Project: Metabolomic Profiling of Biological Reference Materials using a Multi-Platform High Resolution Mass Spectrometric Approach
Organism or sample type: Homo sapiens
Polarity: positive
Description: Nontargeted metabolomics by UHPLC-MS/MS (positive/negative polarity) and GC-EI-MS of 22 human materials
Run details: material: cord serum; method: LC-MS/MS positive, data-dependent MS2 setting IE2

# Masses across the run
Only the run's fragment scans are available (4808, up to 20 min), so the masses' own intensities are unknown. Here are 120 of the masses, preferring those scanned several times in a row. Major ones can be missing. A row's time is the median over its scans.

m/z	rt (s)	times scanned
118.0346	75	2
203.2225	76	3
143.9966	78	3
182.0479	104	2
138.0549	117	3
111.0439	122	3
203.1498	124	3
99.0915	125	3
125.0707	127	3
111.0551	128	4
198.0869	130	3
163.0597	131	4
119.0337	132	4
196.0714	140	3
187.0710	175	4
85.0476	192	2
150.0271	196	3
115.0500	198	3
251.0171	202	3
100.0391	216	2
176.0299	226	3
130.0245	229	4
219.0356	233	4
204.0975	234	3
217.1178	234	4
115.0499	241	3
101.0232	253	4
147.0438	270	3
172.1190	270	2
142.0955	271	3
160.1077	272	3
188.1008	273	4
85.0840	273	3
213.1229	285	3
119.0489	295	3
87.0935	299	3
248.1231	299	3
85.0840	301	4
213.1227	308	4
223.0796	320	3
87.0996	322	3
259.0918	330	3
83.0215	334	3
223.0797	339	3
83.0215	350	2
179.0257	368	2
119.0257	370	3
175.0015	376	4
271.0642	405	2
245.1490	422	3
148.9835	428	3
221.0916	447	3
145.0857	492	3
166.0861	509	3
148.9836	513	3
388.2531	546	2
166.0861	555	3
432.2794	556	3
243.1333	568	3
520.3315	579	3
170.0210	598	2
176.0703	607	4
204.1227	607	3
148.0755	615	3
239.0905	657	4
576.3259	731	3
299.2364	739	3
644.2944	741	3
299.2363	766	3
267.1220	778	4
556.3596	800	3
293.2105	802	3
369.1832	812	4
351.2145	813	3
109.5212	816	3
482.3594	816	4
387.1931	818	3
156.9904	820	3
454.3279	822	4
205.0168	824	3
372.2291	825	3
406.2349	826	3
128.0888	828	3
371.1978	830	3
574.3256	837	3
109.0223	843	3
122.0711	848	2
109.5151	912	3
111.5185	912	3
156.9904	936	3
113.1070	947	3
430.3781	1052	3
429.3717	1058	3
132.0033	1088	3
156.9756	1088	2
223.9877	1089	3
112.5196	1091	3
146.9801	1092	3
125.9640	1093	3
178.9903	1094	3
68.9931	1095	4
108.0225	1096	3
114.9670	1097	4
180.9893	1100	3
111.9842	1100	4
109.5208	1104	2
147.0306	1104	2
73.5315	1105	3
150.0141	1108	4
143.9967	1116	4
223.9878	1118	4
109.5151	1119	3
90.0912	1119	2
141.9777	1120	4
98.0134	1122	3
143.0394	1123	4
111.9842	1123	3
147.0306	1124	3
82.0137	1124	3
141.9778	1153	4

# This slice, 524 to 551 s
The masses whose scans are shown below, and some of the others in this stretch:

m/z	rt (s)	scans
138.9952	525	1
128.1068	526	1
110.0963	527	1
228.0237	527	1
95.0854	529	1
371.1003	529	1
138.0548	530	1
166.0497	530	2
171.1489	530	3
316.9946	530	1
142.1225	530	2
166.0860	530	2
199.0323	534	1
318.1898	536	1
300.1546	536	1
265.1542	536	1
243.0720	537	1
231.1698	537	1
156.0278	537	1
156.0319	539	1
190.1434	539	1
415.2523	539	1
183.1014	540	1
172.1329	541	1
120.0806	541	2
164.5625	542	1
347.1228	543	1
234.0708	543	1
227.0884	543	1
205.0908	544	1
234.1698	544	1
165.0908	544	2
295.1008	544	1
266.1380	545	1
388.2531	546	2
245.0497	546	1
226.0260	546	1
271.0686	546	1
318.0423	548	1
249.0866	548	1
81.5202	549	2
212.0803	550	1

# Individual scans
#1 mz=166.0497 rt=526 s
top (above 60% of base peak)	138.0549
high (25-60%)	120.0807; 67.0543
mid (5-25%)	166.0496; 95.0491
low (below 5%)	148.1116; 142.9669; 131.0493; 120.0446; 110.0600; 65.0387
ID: The ion is C8H8NO3+. Confidence 0.99.
Peak assignments: 67.0543 C5H7+ (loss of C3HNO3); 95.0491 C6H7O+ (loss of C2HNO2); 138.0549 C7H8NO2+ (loss of CO); 166.0496 C8H8NO3+ precursor

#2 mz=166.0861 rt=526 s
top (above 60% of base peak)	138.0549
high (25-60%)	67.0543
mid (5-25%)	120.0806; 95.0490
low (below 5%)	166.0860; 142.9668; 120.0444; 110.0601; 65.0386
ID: Ion C9H12NO2+, likely [M+H]+ of C9H11NO2; structure open. Confidence 0.71.
Peak assignments: 67.0543 C5H7+ (loss of C4H5NO2); 95.0490 C6H7O+ (loss of C3H5NO); 120.0806 C8H10N+ (loss of CH2O2); 138.0549 C7H8NO2+ (loss of C2H4); 166.0860 C9H12NO2+ precursor
Candidates for C9H11NO2 [M+H]+, with the chance of each: Phenylalanine, NC(Cc1ccccc1)C(=O)O, p=16%; not listed, p=84%

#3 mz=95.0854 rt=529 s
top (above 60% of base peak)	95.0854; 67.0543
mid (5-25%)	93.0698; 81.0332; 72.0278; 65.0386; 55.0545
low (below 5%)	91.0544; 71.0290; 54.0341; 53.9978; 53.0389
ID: Ion formula probably C7H11+. Confidence 0.90.
Peak assignments: 53.0389 C4H5+ (loss of C3H6); 55.0545 C4H7+ (loss of C3H4); 65.0386 C5H5+ (loss of C2H6); 67.0543 C5H7+ (loss of C2H4); 95.0854 C7H11+ precursor

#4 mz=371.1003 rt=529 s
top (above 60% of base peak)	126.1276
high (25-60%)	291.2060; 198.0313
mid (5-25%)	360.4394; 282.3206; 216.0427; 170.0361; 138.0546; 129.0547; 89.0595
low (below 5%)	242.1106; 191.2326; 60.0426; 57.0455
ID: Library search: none. Formula: undetermined. By mass alone: 138.0546 C7H8NO2+, 129.0547 C6H9O3+, 126.1276 C8H16N+, 89.0595 C4H9O2+.

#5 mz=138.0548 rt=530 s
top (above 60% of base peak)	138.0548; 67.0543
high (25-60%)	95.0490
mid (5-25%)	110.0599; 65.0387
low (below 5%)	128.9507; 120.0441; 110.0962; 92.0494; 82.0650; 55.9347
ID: The ion is C7H8NO2+. Confidence 1.00.
Peak assignments: 65.0387 C5H5+ (loss of C2H3NO2); 67.0543 C5H7+ (loss of C2HNO2); 92.0494 C6H6N+ (loss of CH2O2); 95.0490 C6H7O+ (loss of HNCO); 110.0599 C6H8NO+ (loss of CO); 120.0441 C7H6NO+ (loss of H2O); 138.0548 C7H8NO2+ precursor

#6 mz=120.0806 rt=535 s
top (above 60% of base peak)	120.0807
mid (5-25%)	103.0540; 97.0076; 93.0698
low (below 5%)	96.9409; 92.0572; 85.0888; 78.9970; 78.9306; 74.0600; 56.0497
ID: The ion is C8H10N+. Possibly formed in the source. Confidence 1.00.
Peak assignments: 56.0497 C3H6N+ (loss of C5H4); 93.0698 C7H9+ (loss of HCN); 103.0540 C8H7+ (loss of NH3); 120.0807 C8H10N+ precursor

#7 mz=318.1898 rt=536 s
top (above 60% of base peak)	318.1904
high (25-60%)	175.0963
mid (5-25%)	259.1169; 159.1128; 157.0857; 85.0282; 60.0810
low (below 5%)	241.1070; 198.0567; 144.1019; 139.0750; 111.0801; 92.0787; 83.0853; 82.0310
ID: A weak lead: CAR 8:1;O2, C15H27NO6, [M+H]+. Confidence 0.66.
Peak assignments: 60.0810 C3H10N+; 83.0853 C6H11+; 85.0282 C4H5O2+; 111.0801 C7H11O+; 139.0750 C8H11O2+; 144.1019 C7H14NO2+; 157.0857 C8H13O3+; 175.0963 C8H15O4+; 241.1070 C12H17O5+; 259.1169 C12H19O6+ (loss of C3H9N); 318.1904 C15H28NO6+ precursor

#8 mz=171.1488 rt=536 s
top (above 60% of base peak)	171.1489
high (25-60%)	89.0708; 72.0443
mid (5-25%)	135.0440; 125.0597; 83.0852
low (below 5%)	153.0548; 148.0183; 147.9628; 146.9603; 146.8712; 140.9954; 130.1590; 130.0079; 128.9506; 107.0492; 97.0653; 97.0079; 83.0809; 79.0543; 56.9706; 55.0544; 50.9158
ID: Ion C9H19N2O+, likely [M+H]+ of C9H18N2O; structure open. Confidence 0.90.
Peak assignments: 55.0544 C4H7+; 72.0443 C3H6NO+ (loss of C6H13N); 79.0543 C6H7+; 83.0852 C6H11+ (loss of C3H8N2O); 89.0708 C3H9N2O+ (loss of C6H10); 171.1489 C9H19N2O+ precursor
Candidates for C9H18N2O [M+H]+, with the chance of each: 3-Cyclohexyl-1,1-dimethylurea, CN(C)C(=O)NC1CCCCC1, p=37%; not listed, p=63%

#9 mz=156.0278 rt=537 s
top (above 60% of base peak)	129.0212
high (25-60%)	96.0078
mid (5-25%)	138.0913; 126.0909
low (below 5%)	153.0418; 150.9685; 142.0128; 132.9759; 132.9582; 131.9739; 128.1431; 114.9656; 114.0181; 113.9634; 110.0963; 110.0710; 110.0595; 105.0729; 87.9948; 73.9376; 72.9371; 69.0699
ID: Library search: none. Formula: undetermined. Losses from the precursor: C2H4O2 to 96.0078. By mass alone: 96.0078 C4H2NO2+.

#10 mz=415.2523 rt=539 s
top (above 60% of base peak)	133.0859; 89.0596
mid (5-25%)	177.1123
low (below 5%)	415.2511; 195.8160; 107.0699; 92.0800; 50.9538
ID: C18H38O10, seen as [M+H]+; assigned to Nonaethylene glycol, OCCOCCOCCOCCOCCOCCOCCOCCOCCO. Confidence 0.92. Likely class: Organooxygen compounds.
Peak assignments: 89.0596 C4H9O2+; 133.0859 C6H13O3+; 177.1123 C8H17O4+; 415.2511 C18H39O10+ precursor
Candidates for C18H38O10 [M+H]+, with the chance of each: Nonaethylene glycol, OCCOCCOCCOCCOCCOCCOCCOCCOCCO, p=92%; not listed, p=8%

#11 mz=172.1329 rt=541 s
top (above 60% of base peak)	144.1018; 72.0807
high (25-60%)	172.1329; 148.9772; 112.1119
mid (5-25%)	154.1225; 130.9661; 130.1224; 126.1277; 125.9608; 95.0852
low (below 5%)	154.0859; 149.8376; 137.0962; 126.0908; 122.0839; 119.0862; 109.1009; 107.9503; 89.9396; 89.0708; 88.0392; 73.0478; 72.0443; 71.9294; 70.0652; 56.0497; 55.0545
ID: Ion C9H18NO2+, likely [M+H]+ of C9H17NO2; structure open. Confidence 0.88.
Peak assignments: 55.0545 C4H7+; 72.0807 C4H10N+; 88.0392 C3H6NO2+ (loss of C6H12); 95.0852 C7H11+ (loss of C2H7NO2); 112.1119 C7H14N+ (loss of C2H4O2); 126.1277 C8H16N+ (loss of CH2O2); 130.1224 C7H16NO+ (loss of C2H2O); 144.1018 C7H14NO2+ (loss of C2H4); 154.1225 C9H16NO+ (loss of H2O); 172.1329 C9H18NO2+ precursor

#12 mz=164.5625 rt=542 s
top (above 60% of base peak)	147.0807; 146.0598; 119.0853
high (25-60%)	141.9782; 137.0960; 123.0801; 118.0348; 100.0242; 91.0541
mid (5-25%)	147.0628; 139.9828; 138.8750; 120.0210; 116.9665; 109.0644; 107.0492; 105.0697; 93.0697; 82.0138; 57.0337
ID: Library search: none. Formula: undetermined.

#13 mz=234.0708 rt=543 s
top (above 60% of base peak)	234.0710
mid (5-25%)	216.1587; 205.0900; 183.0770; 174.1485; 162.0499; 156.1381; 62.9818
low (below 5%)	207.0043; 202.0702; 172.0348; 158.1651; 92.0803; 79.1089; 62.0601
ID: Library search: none. Formula: undetermined. By mass alone: 62.0601 C2H8NO+.

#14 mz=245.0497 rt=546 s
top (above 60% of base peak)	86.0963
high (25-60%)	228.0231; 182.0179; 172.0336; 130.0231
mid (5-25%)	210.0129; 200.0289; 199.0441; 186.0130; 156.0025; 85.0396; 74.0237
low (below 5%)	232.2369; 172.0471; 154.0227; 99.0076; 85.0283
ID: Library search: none. Formula: undetermined. Losses from the precursor: NH3 to 228.0231, H2O + NH3 to 210.0129, CH2O2 to 199.0441. By mass alone: 85.0396 C3H5N2O+, 74.0237 C2H4NO2+.

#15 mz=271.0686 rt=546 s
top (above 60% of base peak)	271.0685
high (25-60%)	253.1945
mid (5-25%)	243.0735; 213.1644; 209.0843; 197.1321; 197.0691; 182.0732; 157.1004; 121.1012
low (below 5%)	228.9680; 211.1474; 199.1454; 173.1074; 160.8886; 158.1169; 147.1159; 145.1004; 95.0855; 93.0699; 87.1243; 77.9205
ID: The ion is C12H12N2NaO4+. Another ion of the same compound would help confirm this.

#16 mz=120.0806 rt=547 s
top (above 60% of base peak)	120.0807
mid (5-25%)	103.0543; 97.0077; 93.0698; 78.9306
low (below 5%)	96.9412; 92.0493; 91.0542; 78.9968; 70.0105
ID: The ion is C8H10N+. Confidence 1.00.
Peak assignments: 91.0542 C7H7+ (loss of CH3N); 92.0493 C6H6N+ (loss of C2H4); 93.0698 C7H9+ (loss of HCN); 103.0543 C8H7+ (loss of NH3); 120.0807 C8H10N+ precursor

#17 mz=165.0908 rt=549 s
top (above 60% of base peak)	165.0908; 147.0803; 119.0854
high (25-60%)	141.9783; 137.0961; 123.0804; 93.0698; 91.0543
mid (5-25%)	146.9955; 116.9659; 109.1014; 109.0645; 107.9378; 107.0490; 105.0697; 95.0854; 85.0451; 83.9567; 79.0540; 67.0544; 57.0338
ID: The ion is C10H13O2+. Confidence 1.00.
Peak assignments: 57.0338 C3H5O+; 67.0544 C5H7+ (loss of C5H6O2); 79.0540 C6H7+ (loss of C4H6O2); 91.0543 C7H7+ (loss of C3H6O2); 93.0698 C7H9+ (loss of C3H4O2); 95.0854 C7H11+ (loss of C3H2O2); 105.0697 C8H9+ (loss of C2H4O2); 107.0490 C7H7O+ (loss of C3H6O); 109.0645 C7H9O+ (loss of C3H4O); 109.1014 C8H13+ (loss of C2O2); 119.0854 C9H11+ (loss of CH2O2); 123.0804 C8H11O+ (loss of C2H2O); 137.0961 C9H13O+ (loss of CO); 147.0803 C10H11O+ (loss of H2O); 165.0908 C10H13O2+ precursor

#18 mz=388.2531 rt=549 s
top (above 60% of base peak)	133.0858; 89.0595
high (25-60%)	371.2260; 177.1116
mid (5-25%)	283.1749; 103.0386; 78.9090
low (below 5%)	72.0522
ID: C16H34O9, seen as [M+NH4]+; assigned to Octaethylene glycol, OCCOCCOCCOCCOCCOCCOCCOCCO. Confidence 0.91. Likely class: Organooxygen compounds.
Peak assignments: 89.0595 C4H9O2+; 103.0386 C4H7O3+; 133.0858 C6H13O3+; 177.1116 C8H17O4+; 283.1749 C12H27O7+; 371.2260 C16H35O9+ (loss of NH3)
Candidates for C16H34O9 [M+NH4]+, with the chance of each: Octaethylene glycol, OCCOCCOCCOCCOCCOCCOCCOCCO, p=91%; not listed, p=9%

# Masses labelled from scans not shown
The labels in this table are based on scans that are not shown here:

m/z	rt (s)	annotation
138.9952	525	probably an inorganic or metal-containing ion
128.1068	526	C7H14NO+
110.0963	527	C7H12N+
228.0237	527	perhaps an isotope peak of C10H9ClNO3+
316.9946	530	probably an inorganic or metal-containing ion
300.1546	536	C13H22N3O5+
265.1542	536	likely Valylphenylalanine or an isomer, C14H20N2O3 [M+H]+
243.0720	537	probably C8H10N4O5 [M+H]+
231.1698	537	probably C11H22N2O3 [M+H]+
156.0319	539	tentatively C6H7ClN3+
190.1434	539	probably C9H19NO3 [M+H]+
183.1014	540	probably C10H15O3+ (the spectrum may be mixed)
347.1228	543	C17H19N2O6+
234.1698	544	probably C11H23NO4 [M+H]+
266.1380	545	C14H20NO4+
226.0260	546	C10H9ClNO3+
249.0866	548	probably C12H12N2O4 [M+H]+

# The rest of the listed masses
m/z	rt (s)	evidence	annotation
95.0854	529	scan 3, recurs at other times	tentatively C7H11+ (perhaps background, or a peak's tail)
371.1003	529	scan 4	no label
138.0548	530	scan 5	C7H8NO2+
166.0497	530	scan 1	C8H8NO3+
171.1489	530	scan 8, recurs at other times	probably C9H18N2O [M+H]+ (perhaps background, or a peak's tail)
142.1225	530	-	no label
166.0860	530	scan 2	probably C9H11NO2 [M+H]+
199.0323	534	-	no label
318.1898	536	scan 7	tentatively CAR 8:1;O2, C15H27NO6 [M+H]+
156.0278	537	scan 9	no label
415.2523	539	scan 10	Nonaethylene glycol, C18H38O10 [M+H]+, usually a lab contaminant
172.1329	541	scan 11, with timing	probably [M+H-H2O]+ of the molecule that gives 190.1434 (C9H19NO3)
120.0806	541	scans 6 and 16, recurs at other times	C8H10N+ (perhaps background, or a peak's tail)
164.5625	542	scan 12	no label
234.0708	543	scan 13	no label
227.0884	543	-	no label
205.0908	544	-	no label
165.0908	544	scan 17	C10H13O2+
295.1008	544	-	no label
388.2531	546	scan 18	Octaethylene glycol, C16H34O9 [M+NH4]+, usually a lab contaminant
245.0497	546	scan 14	no label
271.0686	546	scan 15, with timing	probably [M+Na]+ of the molecule that gives 249.0866 (C12H12N2O4)
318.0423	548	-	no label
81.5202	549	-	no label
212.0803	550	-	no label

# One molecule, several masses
- At 539 s, 2 masses probably come from one molecule, C9H19NO3: 190.1434 [M+H]+ and 172.1329 [M+H-H2O]+.
- At 548 s, 2 masses probably come from one molecule, C12H12N2O4: 249.0866 [M+H]+ and 271.0686 [M+Na]+.